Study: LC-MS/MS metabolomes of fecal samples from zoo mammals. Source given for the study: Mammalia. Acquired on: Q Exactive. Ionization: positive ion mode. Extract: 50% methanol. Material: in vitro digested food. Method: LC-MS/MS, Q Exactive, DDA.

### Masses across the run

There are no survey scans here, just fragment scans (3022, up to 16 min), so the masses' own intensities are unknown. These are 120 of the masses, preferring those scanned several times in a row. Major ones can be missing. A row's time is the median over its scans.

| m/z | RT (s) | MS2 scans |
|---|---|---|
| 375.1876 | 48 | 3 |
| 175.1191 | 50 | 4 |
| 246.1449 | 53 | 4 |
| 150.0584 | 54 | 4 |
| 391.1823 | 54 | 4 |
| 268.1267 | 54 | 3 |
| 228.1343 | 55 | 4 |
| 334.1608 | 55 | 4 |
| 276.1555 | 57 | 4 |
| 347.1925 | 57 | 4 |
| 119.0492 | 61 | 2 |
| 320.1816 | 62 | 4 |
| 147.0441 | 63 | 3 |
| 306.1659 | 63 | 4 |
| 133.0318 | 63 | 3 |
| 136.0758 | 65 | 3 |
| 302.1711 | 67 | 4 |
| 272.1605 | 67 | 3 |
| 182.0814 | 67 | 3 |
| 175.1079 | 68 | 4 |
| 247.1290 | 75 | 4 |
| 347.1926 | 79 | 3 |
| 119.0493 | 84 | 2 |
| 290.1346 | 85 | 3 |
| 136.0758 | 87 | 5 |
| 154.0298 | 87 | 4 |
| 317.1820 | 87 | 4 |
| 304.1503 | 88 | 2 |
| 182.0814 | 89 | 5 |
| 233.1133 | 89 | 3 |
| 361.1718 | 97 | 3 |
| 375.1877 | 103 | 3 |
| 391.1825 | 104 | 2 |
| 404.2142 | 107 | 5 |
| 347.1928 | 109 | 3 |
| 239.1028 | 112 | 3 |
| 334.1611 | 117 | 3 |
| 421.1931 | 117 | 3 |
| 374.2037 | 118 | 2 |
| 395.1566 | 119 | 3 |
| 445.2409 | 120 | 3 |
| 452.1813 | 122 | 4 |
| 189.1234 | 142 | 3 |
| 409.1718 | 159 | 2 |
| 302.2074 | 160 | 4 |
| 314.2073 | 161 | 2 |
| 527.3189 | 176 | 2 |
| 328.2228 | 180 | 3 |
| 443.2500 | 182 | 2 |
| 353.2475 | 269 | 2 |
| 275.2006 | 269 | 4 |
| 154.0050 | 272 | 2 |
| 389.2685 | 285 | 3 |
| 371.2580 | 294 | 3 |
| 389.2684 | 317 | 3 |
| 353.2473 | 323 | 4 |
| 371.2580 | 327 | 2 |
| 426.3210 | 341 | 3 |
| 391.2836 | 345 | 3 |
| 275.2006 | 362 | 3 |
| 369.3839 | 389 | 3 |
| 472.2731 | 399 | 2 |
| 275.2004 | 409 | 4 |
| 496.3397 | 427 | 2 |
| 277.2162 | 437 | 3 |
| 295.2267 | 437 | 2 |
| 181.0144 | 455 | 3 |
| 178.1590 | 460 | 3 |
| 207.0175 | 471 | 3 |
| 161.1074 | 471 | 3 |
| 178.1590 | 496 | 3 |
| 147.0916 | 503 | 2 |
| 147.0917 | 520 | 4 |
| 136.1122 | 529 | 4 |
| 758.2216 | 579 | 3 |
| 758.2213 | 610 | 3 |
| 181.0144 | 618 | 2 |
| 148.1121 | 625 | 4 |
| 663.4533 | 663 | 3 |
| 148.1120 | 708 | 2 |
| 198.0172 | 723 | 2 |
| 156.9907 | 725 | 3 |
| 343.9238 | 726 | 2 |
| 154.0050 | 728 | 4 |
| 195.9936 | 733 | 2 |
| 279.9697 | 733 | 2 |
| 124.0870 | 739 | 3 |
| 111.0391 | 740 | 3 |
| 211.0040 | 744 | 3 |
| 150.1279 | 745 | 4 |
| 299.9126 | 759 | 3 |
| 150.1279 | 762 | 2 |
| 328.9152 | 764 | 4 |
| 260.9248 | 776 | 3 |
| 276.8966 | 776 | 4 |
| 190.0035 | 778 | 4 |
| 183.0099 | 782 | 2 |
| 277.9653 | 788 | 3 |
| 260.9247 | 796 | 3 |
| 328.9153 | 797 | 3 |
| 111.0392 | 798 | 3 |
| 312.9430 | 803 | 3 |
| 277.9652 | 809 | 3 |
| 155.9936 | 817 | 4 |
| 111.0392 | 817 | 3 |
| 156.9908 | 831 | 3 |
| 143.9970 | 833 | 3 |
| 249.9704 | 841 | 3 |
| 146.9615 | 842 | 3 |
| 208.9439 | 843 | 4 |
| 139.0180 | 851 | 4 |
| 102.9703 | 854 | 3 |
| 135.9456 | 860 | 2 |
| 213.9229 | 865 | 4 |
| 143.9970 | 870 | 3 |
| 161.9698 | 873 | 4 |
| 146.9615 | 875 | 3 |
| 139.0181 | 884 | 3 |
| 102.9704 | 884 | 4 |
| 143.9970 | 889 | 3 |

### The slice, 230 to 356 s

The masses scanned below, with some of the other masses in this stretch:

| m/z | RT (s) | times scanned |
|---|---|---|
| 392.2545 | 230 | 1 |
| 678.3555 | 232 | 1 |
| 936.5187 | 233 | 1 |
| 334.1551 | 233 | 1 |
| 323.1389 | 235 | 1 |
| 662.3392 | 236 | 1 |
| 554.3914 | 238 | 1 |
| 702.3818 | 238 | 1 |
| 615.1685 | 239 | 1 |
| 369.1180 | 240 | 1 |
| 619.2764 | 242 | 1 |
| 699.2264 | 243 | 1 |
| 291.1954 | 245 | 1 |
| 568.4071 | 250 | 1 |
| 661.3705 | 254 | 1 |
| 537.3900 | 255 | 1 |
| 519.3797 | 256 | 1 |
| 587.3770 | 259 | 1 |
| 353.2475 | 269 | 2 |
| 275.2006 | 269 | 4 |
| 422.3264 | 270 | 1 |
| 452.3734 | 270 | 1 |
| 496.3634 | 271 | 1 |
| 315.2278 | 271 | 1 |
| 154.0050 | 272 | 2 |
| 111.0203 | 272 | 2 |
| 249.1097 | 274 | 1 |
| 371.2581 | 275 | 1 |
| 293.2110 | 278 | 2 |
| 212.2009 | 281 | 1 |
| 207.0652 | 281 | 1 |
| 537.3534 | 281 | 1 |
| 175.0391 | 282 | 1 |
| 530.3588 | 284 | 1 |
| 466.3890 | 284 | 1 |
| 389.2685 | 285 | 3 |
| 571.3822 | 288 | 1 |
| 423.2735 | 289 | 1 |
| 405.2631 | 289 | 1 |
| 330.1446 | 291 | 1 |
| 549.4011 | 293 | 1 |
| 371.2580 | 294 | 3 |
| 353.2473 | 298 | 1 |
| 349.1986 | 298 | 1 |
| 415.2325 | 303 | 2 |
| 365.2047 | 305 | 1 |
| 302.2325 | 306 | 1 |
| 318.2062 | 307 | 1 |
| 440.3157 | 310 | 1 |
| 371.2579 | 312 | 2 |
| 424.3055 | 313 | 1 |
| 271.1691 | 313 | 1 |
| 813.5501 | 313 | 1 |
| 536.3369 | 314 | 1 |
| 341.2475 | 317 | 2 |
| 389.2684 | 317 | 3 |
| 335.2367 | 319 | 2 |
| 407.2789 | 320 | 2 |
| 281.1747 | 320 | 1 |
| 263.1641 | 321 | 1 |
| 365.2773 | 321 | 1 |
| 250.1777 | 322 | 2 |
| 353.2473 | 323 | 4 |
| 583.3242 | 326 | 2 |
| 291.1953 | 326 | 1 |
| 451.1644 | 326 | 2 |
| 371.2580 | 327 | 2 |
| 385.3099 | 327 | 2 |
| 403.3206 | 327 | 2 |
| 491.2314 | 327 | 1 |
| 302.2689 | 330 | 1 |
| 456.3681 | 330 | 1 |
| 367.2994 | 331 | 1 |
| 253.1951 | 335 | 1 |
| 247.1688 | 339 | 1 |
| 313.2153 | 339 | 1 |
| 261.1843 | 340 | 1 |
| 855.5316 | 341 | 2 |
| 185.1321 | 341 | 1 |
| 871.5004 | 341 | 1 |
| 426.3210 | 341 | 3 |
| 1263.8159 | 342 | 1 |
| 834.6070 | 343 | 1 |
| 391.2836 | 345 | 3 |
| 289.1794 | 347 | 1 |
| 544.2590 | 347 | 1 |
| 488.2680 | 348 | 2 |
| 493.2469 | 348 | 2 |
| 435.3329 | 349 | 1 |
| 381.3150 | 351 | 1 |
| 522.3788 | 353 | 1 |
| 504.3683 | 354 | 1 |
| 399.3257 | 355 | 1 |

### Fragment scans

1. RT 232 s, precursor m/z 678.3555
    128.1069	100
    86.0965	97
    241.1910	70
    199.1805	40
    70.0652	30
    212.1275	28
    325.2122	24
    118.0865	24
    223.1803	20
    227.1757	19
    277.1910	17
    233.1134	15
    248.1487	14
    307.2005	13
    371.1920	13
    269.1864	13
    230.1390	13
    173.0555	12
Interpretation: C29H52N5O13+; most likely C29H51N5O13 as [M+H]+. No structure assigned.
Assigned peaks: 325.2122 = C17H29N2O4+; 307.2005 = C15H25N5O2+•; 277.1910 = C16H25N2O2+; 269.1864 = C14H25N2O3+; 248.1487 = C11H22NO5+; 241.1910 = C13H25N2O2+; 233.1134 = C9H17N2O5+; 227.1757 = C12H23N2O2+; 223.1803 = C13H23N2O+; 212.1275 = C11H18NO3+; 199.1805 = C11H23N2O+; 173.0555 = C6H9N2O4+; 128.1069 = C7H14NO+; 118.0865 = C5H12NO2+; 86.0965 = C5H12N+; 70.0652 = C4H8N+

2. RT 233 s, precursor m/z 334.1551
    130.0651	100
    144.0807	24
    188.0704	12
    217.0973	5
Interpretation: C20H19N3O2, [M+H]+, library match (level 2). SMILES O=C(O)C(Cc1c[nH]c2ccccc12)NCc1c[nH]c2ccccc12.
Assigned peaks: 217.0973 = C12H13N2O2+; 188.0704 = C11H10NO2+; 144.0807 = C10H10N+; 130.0651 = C9H8N+ indolylmethyl (quinolinium)

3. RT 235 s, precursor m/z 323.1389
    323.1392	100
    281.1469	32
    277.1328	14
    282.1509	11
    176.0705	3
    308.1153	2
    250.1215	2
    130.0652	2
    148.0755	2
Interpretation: Best ion formula, uncertain: C19H19N2O3+.

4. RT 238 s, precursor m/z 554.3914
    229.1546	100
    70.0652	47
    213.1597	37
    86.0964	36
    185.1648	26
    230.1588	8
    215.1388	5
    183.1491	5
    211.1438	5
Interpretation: The ion is C28H52N5O6+. Class: Polypeptides.
Assigned peaks: 229.1546 = C11H21N2O3+; 215.1388 = C10H19N2O3+; 213.1597 = C11H21N2O2+; 211.1438 = C11H19N2O2+; 185.1648 = C10H21N2O+; 183.1491 = C10H19N2O+; 86.0964 = C5H12N+; 70.0652 = C4H8N+

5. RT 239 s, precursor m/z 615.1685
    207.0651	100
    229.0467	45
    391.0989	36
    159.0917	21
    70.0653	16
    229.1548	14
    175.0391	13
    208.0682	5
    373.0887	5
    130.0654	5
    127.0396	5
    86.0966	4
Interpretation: By mass alone: 159.0917 C10H11N2+, 70.0653 C4H8N+. Commonly read as 159.0917 (tryptophan immonium), 70.0653 (proline immonium), though other structures fit. No confident formula. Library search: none.

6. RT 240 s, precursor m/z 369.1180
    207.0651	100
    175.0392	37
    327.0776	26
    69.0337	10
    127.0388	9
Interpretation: [M+H-H2O]+ of C17H22O10; a weak lead is Sinapoylhexoside, COc1cc(C=CC(=O)OC2OC(CO)C(O)C(O)C2O)cc(OC)c1O or something close to it. Class: Cinnamic acids and derivatives.
Assigned peaks: 207.0651 = C11H11O4+; 175.0392 = C10H7O3+; 127.0388 = C6H7O3+; 69.0337 = C4H5O+
Candidates for C17H22O10 [M+H-H2O]+, with the chance of each: Sinapoylhexoside, COc1cc(C=CC(=O)OC2OC(CO)C(O)C(O)C2O)cc(OC)c1O (27%); COc1cc(C=CC(=O)OC(C=O)C(O)C(O)C(O)CO)cc(OC)c1O (7%); COc1cc(C=CC(=O)OC2C(O)OC(CO)C(O)C2O)cc(OC)c1O (in silico) (3%); something else (63%)

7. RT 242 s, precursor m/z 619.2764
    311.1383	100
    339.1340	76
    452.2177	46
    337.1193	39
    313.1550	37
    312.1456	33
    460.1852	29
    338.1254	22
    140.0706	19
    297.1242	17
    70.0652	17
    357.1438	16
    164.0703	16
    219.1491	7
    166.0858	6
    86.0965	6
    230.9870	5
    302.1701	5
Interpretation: C33H39N4O8+; most likely C33H38N4O8 as [M+H]+. No structure assigned. Class: Tetrapyrroles and derivatives.
Assigned peaks: 460.1852 = C26H26N3O5+; 452.2177 = C25H30N3O5+; 357.1438 = C19H21N2O5+; 339.1340 = C19H19N2O4+; 338.1254 = C19H18N2O4+•; 337.1193 = C19H17N2O4+; 313.1550 = C18H21N2O3+; 311.1383 = C18H19N2O3+; 302.1701 = C13H24N3O5+; 297.1242 = C17H17N2O3+; 219.1491 = C13H19N2O+; 166.0858 = C9H12NO2+; 164.0703 = C9H10NO2+; 140.0706 = C7H10NO2+; 86.0965 = C5H12N+; 70.0652 = C4H8N+
Candidates for C33H38N4O8 [M+H]+, with the chance of each: C=CC1=C(C)C(Cc2[nH]c(C3c4[nH]c(CC5NC(=O)C(C)=C5CCO)c(C)c4C(=O)C3C(=O)O)c(CCC(=O)O)c2C)NC1=O (in silico) (17%); something else (83%)

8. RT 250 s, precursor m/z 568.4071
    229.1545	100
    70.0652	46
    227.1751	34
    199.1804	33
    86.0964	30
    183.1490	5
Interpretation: C29H54N5O6+; most likely C29H53N5O6 as [M+H]+. No structure assigned.
Assigned peaks: 229.1545 = C11H21N2O3+; 227.1751 = C12H23N2O2+; 199.1804 = C11H23N2O+; 183.1490 = C10H19N2O+; 86.0964 = C5H12N+; 70.0652 = C4H8N+

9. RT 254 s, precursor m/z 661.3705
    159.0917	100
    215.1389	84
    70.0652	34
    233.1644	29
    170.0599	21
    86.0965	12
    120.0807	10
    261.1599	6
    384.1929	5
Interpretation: C36H49N6O6+; most likely C36H48N6O6 as [M+H]+. No structure assigned.
Assigned peaks: 261.1599 = C15H21N2O2+; 233.1644 = C14H21N2O+; 215.1389 = C10H19N2O3+; 170.0599 = C11H8NO+; 159.0917 = C10H11N2+; 120.0807 = C8H10N+; 86.0965 = C5H12N+; 70.0652 = C4H8N+

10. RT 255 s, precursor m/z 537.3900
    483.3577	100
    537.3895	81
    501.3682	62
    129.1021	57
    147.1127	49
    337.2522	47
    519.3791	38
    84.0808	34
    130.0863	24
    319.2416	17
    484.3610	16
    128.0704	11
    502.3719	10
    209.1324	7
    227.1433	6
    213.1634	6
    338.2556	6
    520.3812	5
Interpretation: Neutral formula C30H52N2O6 ([M+H]+); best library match Lys-CA, SMILES CC(CCC(=O)NC(CCCCN)C(=O)O)C1CCC2C3C(O)CC4CC(O)CCC4(C)C3CC(O)C12C.
Assigned peaks: 537.3895 = precursor; 519.3791 = C30H51N2O5+; 501.3682 = C30H49N2O4+; 483.3577 = C30H47N2O3+; 227.1433 = C16H19O+; 213.1634 = C16H21+; 209.1324 = C16H17+; 147.1127 = C6H15N2O2+; 130.0863 = C6H12NO2+; 129.1021 = C6H13N2O+; 128.0704 = C6H10NO2+; 84.0808 = C5H10N+

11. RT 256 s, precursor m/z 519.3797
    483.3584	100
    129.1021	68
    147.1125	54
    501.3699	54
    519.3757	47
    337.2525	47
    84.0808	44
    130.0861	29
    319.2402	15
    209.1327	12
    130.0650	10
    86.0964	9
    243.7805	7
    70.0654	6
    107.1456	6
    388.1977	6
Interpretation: Appears at about the same time as scan 10, and together they fit one molecule, C30H52N2O6, as [M+H]+ there and [M+H-H2O]+ here. So this ion is probably C30H51N2O5+.
Assigned peaks: 519.3757 = precursor; 501.3699 = C30H49N2O4+; 483.3584 = C30H47N2O3+; 209.1327 = C16H17+; 147.1125 = C6H15N2O2+; 130.0861 = C6H12NO2+; 130.0650 = C9H8N+; 129.1021 = C6H13N2O+; 86.0964 = C5H12N+; 84.0808 = C5H10N+; 70.0654 = C4H8N+

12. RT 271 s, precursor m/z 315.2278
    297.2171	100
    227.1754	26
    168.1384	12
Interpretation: C16H31N2O4+; most likely C16H30N2O4 as [M+H]+. No structure assigned.
Assigned peaks: 297.2171 = C16H29N2O3+; 227.1754 = C12H23N2O2+; 168.1384 = C10H18NO+

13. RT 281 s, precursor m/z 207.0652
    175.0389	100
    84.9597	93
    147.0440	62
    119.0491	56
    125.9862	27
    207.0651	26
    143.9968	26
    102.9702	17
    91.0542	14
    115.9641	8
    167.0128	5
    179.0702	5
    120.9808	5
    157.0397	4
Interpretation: The ion is C11H11O4+. Possibly formed in the source.
Assigned peaks: 207.0651 = precursor; 179.0702 = C10H11O3+; 175.0389 = C10H7O3+; 147.0440 = C9H7O2+; 119.0491 = C8H7O+; 91.0542 = C7H7+

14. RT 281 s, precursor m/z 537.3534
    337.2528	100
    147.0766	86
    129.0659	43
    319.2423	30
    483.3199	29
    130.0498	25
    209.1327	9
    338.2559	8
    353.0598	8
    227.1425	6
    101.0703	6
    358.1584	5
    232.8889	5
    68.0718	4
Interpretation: [M+H]+ of C29H48N2O7. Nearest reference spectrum Gln-CA, CC(CCC(=O)NC(CCC(N)=O)C(=O)O)C1CCC2C3C(O)CC4CC(O)CCC4(C)C3CC(O)C12C; the fit is partial, so an isomer is as likely.
Assigned peaks: 483.3199 = C26H45NO7+•; 227.1425 = C16H19O+; 209.1327 = C16H17+; 147.0766 = C5H11N2O3+; 130.0498 = C5H8NO3+; 129.0659 = C5H9N2O2+; 101.0703 = C4H9N2O+

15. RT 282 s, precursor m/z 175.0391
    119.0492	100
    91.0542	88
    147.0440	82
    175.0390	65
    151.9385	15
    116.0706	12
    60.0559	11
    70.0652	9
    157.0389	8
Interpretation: The ion is C10H7O3+. Possibly formed in the source.
Assigned peaks: 175.0390 = precursor; 147.0440 = C9H7O2+; 119.0492 = C8H7O+; 91.0542 = C7H7+

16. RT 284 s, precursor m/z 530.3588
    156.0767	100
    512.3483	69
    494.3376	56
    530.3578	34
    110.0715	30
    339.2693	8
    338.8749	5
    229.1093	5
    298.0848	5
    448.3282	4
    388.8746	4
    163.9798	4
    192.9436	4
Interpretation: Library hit: His-DCA; C30H47N3O5; [M+H]+; CC(CCC(=O)NC(Cc1c[nH]cn1)C(=O)O)C1CCC2C3CCC4CC(O)CCC4(C)C3CC(O)C12C. The isomer His-CDCA (CC(CCC(=O)NC(Cc1c[nH]cn1)C(=O)O)C1CCC2C3C(O)CC4CC(O)CCC4(C)C3CCC12C) fits about as well.
Assigned peaks: 530.3578 = precursor; 512.3483 = C30H46N3O4+; 494.3376 = C30H44N3O3+; 339.2693 = C24H35O+; 156.0767 = C6H10N3O2+; 110.0715 = C5H8N3+

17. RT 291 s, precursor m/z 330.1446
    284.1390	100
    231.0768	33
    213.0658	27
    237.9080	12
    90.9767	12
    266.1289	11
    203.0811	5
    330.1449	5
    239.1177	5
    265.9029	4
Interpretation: C17H20N3O4+; most likely C17H19N3O4 as [M+H]+. No structure assigned.
Assigned peaks: 330.1449 = precursor; 284.1390 = C16H18N3O2+; 266.1289 = C16H16N3O+; 239.1177 = C15H15N2O+; 231.0768 = C12H11N2O3+; 213.0658 = C12H9N2O2+; 203.0811 = C11H11N2O2+
Candidates for C17H19N3O4 [M+H]+, with the chance of each: Cc1cc(=O)c(C(=O)NC(C(=O)O)C(C)C)nn1-c1ccccc1 (in silico) (17%); something else (83%)

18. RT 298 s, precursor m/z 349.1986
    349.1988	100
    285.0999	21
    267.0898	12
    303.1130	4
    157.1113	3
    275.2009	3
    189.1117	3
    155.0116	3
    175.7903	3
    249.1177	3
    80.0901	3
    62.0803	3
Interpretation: The ion is C18H30NaO5+. A better scan would help confirm this.

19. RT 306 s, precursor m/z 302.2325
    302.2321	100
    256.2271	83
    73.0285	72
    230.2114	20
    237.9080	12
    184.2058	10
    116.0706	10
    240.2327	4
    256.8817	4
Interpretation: Best ion formula, uncertain: C16H32NO4+.
Assigned peaks: 302.2321 = precursor; 256.2271 = C15H30NO2+; 240.2327 = C15H30NO+; 230.2114 = C13H28NO2+; 184.2058 = C12H26N+; 116.0706 = C5H10NO2+; 73.0285 = C3H5O2+

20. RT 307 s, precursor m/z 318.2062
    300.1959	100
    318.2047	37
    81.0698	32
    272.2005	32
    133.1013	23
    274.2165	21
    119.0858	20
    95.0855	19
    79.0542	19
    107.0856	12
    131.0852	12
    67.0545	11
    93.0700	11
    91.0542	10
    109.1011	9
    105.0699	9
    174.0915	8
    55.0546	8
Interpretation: The ion is C19H28NO3+.
Assigned peaks: 318.2047 = precursor; 300.1959 = C19H26NO2+; 274.2165 = C18H28NO+; 272.2005 = C18H26NO+; 174.0915 = C11H12NO+; 133.1013 = C10H13+; 131.0852 = C10H11+; 119.0858 = C9H11+; 109.1011 = C8H13+; 107.0856 = C8H11+; 105.0699 = C8H9+; 95.0855 = C7H11+; 93.0700 = C7H9+; 91.0542 = C7H7+; 81.0698 = C6H9+; 79.0542 = C6H7+; 67.0545 = C5H7+; 55.0546 = C4H7+

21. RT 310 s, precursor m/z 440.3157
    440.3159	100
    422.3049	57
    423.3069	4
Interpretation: The ion is C28H42NO3+.
Assigned peaks: 440.3159 = precursor; 422.3049 = C28H40NO2+

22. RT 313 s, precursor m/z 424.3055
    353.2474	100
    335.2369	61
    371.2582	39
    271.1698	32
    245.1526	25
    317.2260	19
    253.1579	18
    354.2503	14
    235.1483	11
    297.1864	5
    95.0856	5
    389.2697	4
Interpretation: [M+NH4]+ of C24H38O5; best candidate, uncertain: 7-Ketodeoxycholic acid, CC(CCC(=O)O)C1CCC2C3C(=O)CC4CC(O)CCC4(C)C3CC(O)C12C. Class: Steroids and steroid derivatives.
Assigned peaks: 389.2697 = C24H37O4+; 371.2582 = C24H35O3+; 353.2474 = C24H33O2+; 335.2369 = C24H31O+; 95.0856 = C7H11+
Candidates for C24H38O5 [M+NH4]+, with the chance of each: 7-Ketodeoxycholic acid, CC(CCC(=O)O)C1CCC2C3C(=O)CC4CC(O)CCC4(C)C3CC(O)C12C (65%); something else (35%)

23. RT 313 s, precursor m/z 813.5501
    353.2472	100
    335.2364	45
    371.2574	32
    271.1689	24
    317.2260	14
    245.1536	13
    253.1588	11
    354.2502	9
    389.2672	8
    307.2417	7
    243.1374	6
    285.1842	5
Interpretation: Appears at about the same time as scan 22, and together they fit one molecule, C24H38O5, as [M+NH4]+ there and [2M+H]+ here. So this ion is probably C48H77O10+.
Assigned peaks: 371.2574 = C24H35O3+; 353.2472 = C24H33O2+; 335.2364 = C24H31O+; 317.2260 = C24H29+; 307.2417 = C23H31+; 285.1842 = C19H25O2+; 271.1689 = C18H23O2+; 253.1588 = C18H21O+; 245.1536 = C16H21O2+; 243.1374 = C16H19O2+

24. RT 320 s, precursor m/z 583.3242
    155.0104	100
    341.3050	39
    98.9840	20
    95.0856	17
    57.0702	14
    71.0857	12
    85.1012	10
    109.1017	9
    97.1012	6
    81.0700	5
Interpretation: Tentatively the lipid LPI 18:0 (C27H53O12P, [M+H-H2O]+).
Assigned peaks: 341.3050 = C21H41O3+; 155.0104 = C3H8O5P+; 109.1017 = C8H13+; 98.9840 = H4O4P+; 97.1012 = C7H13+; 95.0856 = C7H11+; 85.1012 = C6H13+; 81.0700 = C6H9+; 71.0857 = C5H11+; 57.0702 = C4H9+

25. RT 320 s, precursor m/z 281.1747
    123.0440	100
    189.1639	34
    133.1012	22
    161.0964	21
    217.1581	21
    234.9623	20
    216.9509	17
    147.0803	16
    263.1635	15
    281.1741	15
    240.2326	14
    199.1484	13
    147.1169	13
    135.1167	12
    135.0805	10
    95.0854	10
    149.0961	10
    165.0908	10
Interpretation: The ion is C16H25O4+.
Assigned peaks: 281.1741 = precursor; 263.1635 = C16H23O3+; 217.1581 = C15H21O+; 199.1484 = C15H19+; 189.1639 = C14H21+; 165.0908 = C10H13O2+; 161.0964 = C11H13O+; 149.0961 = C10H13O+; 147.1169 = C11H15+; 147.0803 = C10H11O+; 135.1167 = C10H15+; 135.0805 = C9H11O+; 133.1012 = C10H13+; 123.0440 = C7H7O2+; 95.0854 = C7H11+
Candidates for C16H24O4 [M+H]+, with the chance of each: CC1CCCC=CC2CC(O)CC2C(O)C=CC(=O)O1 (11%); something else (89%)

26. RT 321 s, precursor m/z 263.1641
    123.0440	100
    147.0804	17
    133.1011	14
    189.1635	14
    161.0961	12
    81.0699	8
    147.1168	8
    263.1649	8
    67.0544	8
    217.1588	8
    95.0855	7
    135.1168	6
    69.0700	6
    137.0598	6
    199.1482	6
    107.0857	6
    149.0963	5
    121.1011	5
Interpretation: The ion is C16H23O3+.
Assigned peaks: 263.1649 = precursor; 217.1588 = C15H21O+; 199.1482 = C15H19+; 189.1635 = C14H21+; 161.0961 = C11H13O+; 149.0963 = C10H13O+; 147.1168 = C11H15+; 147.0804 = C10H11O+; 137.0598 = C8H9O2+; 135.1168 = C10H15+; 133.1011 = C10H13+; 123.0440 = C7H7O2+; 121.1011 = C9H13+; 107.0857 = C8H11+; 95.0855 = C7H11+; 81.0699 = C6H9+; 69.0700 = C5H9+; 67.0544 = C5H7+

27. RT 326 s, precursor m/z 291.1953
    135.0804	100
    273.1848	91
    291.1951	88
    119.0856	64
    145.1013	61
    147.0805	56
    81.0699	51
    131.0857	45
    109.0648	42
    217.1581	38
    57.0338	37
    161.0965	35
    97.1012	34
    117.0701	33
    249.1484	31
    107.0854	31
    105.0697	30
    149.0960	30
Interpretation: Level 3: related to FA 18:4;O, with -H2 (-2.0157 Da). Ion C18H27O3+, neutral C18H26O3. Suggests two fewer hydrogens (one more ring or double bond). Treat the relationship as a lead only.
Assigned peaks: 291.1951 = precursor; 273.1848 = C18H25O2+; 161.0965 = C11H13O+; 149.0960 = C10H13O+; 147.0805 = C10H11O+; 145.1013 = C11H13+; 135.0804 = C9H11O+; 131.0857 = C10H11+; 119.0856 = C9H11+; 117.0701 = C9H9+; 109.0648 = C7H9O+; 107.0854 = C8H11+; 105.0697 = C8H9+; 97.1012 = C7H13+; 81.0699 = C6H9+

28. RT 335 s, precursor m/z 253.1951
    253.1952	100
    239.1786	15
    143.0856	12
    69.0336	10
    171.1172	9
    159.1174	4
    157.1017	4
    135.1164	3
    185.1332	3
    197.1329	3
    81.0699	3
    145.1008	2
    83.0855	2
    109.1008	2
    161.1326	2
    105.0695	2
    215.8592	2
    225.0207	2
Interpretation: The ion is C19H25+.
Assigned peaks: 253.1952 = precursor; 239.1786 = C18H23+; 197.1329 = C15H17+; 185.1332 = C14H17+; 171.1172 = C13H15+; 161.1326 = C12H17+; 159.1174 = C12H15+; 157.1017 = C12H13+; 145.1008 = C11H13+; 143.0856 = C11H11+; 135.1164 = C10H15+; 109.1008 = C8H13+; 105.0695 = C8H9+; 83.0855 = C6H11+; 81.0699 = C6H9+
Candidates for C19H28O2 [M+H-2H2O]+, with the chance of each: COC1CCC2C3CCC4=CC(=O)CCC4C3CCC12C (13%); Dehydroepiandrosterone, CC12CCC3C(CC=C4CC(O)CCC43C)C1CCC2=O (12%); something else (75%)

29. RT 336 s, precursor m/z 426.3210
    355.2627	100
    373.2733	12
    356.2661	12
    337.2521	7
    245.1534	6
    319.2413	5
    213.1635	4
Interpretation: Level 2: cholic acid | C24H40O5 | [M+NH4]+ | CC(CCC(=O)O)C1CCC2C3C(O)CC4CC(O)CCC4(C)C3CC(O)C12C.
Assigned peaks: 373.2733 = C24H37O3+; 355.2627 = C24H35O2+; 337.2521 = C24H33O+; 213.1635 = C16H21+

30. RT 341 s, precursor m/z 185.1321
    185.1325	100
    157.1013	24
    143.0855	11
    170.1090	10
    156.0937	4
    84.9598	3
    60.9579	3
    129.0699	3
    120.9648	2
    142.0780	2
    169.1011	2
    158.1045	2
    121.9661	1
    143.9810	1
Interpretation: The ion is C14H17+.
Assigned peaks: 185.1325 = precursor; 170.1090 = C13H14+•; 169.1011 = C13H13+; 157.1013 = C12H13+; 156.0937 = C12H12+•; 143.0855 = C11H11+; 129.0699 = C10H9+

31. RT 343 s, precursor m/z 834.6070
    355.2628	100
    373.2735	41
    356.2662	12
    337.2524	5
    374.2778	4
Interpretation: Elutes with scan 29, and together they fit one molecule, C24H40O5, as [M+NH4]+ there and [2M+NH4]+ here. That would make the ion C48H84NO10+.
Assigned peaks: 373.2735 = C24H37O3+; 355.2628 = C24H35O2+; 337.2524 = C24H33O+

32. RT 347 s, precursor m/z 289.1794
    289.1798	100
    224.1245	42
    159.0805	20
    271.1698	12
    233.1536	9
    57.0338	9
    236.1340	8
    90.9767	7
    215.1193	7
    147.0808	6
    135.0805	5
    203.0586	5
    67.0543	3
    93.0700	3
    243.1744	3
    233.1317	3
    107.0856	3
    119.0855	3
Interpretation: The ion is C18H25O3+.

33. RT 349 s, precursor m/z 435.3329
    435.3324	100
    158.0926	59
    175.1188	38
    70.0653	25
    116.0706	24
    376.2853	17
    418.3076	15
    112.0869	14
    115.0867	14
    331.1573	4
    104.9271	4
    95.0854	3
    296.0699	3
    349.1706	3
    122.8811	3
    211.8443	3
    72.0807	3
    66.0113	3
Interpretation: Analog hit: FA 20:3 amide of arginine | [M+H]+ | delta -28.0313 | -C2H4. Ion C24H43N4O3+, neutral C24H42N4O3. The scaffold is a hypothesis.
Assigned peaks: 435.3324 = precursor; 418.3076 = C24H40N3O3+; 376.2853 = C23H38NO3+; 175.1188 = C6H15N4O2+; 158.0926 = C6H12N3O2+; 116.0706 = C5H10NO2+; 115.0867 = C5H11N2O+; 112.0869 = C5H10N3+; 95.0854 = C7H11+; 72.0807 = C4H10N+; 70.0653 = C4H8N+

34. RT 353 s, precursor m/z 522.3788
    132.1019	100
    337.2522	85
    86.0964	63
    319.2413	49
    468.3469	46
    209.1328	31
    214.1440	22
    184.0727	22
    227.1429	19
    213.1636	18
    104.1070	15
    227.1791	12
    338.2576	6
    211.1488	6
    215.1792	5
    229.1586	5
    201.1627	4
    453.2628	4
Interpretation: [M+H]+ of C30H51NO6: Leucocholic acid, CC(C)CC(NC(=O)CCC(C)C1CCC2C3C(O)CC4CC(O)CCC4(C)C3CC(O)C12C)C(=O)O, or an isomer much like it. Class: Steroids and steroid derivatives.
Assigned peaks: 468.3469 = C30H46NO3+; 229.1586 = C16H21O+; 227.1791 = C17H23+; 227.1429 = C16H19O+; 215.1792 = C16H23+; 214.1440 = C11H20NO3+; 213.1636 = C16H21+; 211.1488 = C16H19+; 209.1328 = C16H17+; 132.1019 = C6H14NO2+; 104.1070 = C5H14NO+; 86.0964 = C5H12N+
Candidates for C30H51NO6 [M+H]+, with the chance of each: Leucocholic acid, CC(C)CC(NC(=O)CCC(C)C1CCC2C3C(O)CC4CC(O)CCC4(C)C3CC(O)C12C)C(=O)O (8%); Ile-CA, CCC(C)C(NC(=O)CCC(C)C1CCC2C3C(O)CC4CC(O)CCC4(C)C3CC(O)C12C)C(=O)O (6%); CC(CCC(=O)NCCCCCC(=O)O)C1CCC2C3C(O)CC4CC(O)CCC4(C)C3CC(O)C12C (6%); CCC(C)C(NC(=O)CCC(C)C1CCC2C3CC(O)C4CC(O)CCC4(C)C3CC(O)C12C)C(=O)O (3%); COC(=O)C(NC(=O)CCC(C)C1CCC2C3C(O)CC4CC(O)CCC4(C)C3CC(O)C12C)C(C)C (3%); something else (74%)

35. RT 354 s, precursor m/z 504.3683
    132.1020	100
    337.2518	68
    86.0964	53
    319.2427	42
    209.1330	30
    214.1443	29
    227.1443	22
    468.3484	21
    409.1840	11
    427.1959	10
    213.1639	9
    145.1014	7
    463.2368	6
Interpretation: Appears at about the same time as scan 34, and the two masses fit one molecule, C30H51NO6, as [M+H]+ there and [M+H-H2O]+ here. So this ion is probably C30H50NO5+.
Assigned peaks: 468.3484 = C30H46NO3+; 214.1443 = C11H20NO3+; 213.1639 = C16H21+; 209.1330 = C16H17+; 145.1014 = C11H13+; 132.1020 = C6H14NO2+; 86.0964 = C5H12N+

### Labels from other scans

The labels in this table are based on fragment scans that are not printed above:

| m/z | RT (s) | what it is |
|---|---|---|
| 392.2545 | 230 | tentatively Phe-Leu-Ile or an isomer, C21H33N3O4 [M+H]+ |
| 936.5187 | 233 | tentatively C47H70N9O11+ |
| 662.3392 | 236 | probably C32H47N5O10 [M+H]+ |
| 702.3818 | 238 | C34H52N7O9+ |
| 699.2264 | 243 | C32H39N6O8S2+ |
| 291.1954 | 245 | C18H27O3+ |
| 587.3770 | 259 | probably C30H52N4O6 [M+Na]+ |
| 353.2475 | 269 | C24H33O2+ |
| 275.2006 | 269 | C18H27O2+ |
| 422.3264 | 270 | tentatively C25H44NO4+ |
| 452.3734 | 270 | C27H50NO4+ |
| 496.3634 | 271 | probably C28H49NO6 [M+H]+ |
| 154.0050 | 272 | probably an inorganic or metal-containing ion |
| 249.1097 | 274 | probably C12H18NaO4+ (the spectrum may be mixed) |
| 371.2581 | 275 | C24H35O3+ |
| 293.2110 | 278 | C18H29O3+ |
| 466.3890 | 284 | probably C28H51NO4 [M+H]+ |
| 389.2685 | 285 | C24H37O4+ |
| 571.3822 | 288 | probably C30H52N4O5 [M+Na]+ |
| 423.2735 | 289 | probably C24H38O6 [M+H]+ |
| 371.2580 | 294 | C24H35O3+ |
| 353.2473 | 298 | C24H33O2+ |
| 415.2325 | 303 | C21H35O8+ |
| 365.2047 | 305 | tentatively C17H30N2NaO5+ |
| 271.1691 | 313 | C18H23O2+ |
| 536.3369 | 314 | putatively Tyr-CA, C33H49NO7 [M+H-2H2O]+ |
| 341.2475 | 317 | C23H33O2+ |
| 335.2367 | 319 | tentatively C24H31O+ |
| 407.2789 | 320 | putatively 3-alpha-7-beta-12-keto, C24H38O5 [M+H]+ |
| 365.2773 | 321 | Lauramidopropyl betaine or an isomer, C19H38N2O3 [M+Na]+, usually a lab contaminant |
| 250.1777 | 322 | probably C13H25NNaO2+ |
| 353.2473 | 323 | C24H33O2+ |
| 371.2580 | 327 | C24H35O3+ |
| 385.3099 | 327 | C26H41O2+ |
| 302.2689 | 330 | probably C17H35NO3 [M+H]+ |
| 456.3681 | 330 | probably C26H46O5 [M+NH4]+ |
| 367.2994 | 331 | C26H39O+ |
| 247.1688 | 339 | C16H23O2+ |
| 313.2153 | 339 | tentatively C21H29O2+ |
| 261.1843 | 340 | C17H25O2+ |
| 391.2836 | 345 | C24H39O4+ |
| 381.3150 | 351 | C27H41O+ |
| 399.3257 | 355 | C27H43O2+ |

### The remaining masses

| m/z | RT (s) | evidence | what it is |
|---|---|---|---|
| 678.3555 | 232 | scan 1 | probably C29H51N5O13 [M+H]+ |
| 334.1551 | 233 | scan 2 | putatively O=C(O)C(Cc1c[nH]c2ccccc12)NCc1c[nH]c2ccccc12, C20H19N3O2 [M+H]+ |
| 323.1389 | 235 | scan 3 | tentatively C19H19N2O3+ |
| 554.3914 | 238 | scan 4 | C28H52N5O6+ |
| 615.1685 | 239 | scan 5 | unknown |
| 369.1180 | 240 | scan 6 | tentatively Sinapoylhexoside or an isomer, C17H22O10 [M+H-H2O]+ |
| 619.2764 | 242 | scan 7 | probably C33H38N4O8 [M+H]+ |
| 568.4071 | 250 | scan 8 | probably C29H53N5O6 [M+H]+ |
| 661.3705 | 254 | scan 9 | probably C36H48N6O6 [M+H]+ |
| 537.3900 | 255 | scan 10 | putatively Lys-CA, C30H52N2O6 [M+H]+ |
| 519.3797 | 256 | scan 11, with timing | probably [M+H-H2O]+ of the molecule that gives 537.3900 (putatively Lys-CA) |
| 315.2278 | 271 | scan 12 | probably C16H30N2O4 [M+H]+ |
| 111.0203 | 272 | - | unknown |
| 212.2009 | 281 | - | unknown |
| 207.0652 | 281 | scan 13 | C11H11O4+ |
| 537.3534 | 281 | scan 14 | tentatively Gln-CA or an isomer, C29H48N2O7 [M+H]+ |
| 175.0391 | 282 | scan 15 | probably C10H7O3+ |
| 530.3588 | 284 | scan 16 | putatively His-DCA or an isomer, C30H47N3O5 [M+H]+ |
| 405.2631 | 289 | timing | probably [M+H-H2O]+ of the molecule that gives 423.2735 (C24H38O6) |
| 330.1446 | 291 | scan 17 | probably C17H19N3O4 [M+H]+ |
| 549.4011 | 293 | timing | probably [M+H]+ of the molecule that gives 571.3822 (C30H52N4O5) |
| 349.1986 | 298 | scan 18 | probably C18H30NaO5+ |
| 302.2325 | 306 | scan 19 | tentatively C16H32NO4+ |
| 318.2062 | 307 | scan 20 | C19H28NO3+ |
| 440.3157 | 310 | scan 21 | C28H42NO3+ |
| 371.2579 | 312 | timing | probably [M+H-2H2O]+ of the molecule that gives 424.3055 (tentatively 7-Ketodeoxycholic acid) |
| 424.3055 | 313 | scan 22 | tentatively 7-Ketodeoxycholic acid, C24H38O5 [M+NH4]+ |
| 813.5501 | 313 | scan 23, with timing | probably [2M+H]+ of the molecule that gives 424.3055 (tentatively 7-Ketodeoxycholic acid) |
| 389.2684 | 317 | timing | probably [M+H-H2O]+ of the molecule that gives 407.2789 (putatively 3-alpha-7-beta-12-keto) |
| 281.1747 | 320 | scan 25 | C16H25O4+ |
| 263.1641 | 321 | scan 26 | C16H23O3+ |
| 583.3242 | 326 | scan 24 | tentatively LPI 18:0, C27H53O12P [M+H-H2O]+ |
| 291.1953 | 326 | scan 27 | C18H27O3+ |
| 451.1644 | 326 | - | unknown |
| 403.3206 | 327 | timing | probably [M+H-2H2O]+ of the molecule that gives 456.3681 (C26H46O5) |
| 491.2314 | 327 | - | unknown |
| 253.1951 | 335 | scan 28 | C19H25+ |
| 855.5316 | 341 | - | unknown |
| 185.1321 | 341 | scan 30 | C14H17+ |
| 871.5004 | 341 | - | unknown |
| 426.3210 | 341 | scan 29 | putatively cholic acid, C24H40O5 [M+NH4]+ |
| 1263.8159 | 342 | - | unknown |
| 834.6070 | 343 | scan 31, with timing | probably [2M+NH4]+ of the molecule that gives 426.3210 (putatively cholic acid) |
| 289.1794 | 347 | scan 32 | probably C18H25O3+ |
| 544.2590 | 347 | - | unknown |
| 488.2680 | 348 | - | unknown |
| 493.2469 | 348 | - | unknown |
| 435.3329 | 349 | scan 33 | probably C24H42N4O3 [M+H]+ |
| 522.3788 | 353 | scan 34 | Leucocholic acid or an isomer, C30H51NO6 [M+H]+ |
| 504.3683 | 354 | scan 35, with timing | probably [M+H-H2O]+ of the molecule that gives 522.3788 (Leucocholic acid or an isomer) |

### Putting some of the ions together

- At 255 s, 2 masses probably come from one molecule, putatively Lys-CA (C30H52N2O6): 537.3900 [M+H]+ and 519.3797 [M+H-H2O]+.
- At 288 s, 2 masses probably come from one molecule, C30H52N4O5: 571.3822 [M+Na]+ and 549.4011 [M+H]+.
- At 289 s, 2 masses probably come from one molecule, C24H38O6: 423.2735 [M+H]+ and 405.2631 [M+H-H2O]+.
- At 313 s, 3 masses probably come from one molecule, tentatively 7-Ketodeoxycholic acid (C24H38O5): 424.3055 [M+NH4]+, 371.2579 [M+H-2H2O]+ and 813.5501 [2M+H]+.
- At 320 s, 2 masses probably come from one molecule, putatively 3-alpha-7-beta-12-keto (C24H38O5): 407.2789 [M+H]+ and 389.2684 [M+H-H2O]+.
- At 330 s, 2 masses probably come from one molecule, C26H46O5: 456.3681 [M+NH4]+ and 403.3206 [M+H-2H2O]+.
- At 341 s, 2 masses probably come from one molecule, putatively cholic acid (C24H40O5): 426.3210 [M+NH4]+ and 834.6070 [2M+NH4]+.
- At 353 s, 2 masses probably come from one molecule, Leucocholic acid or an isomer (C30H51NO6): 522.3788 [M+H]+ and 504.3683 [M+H-H2O]+.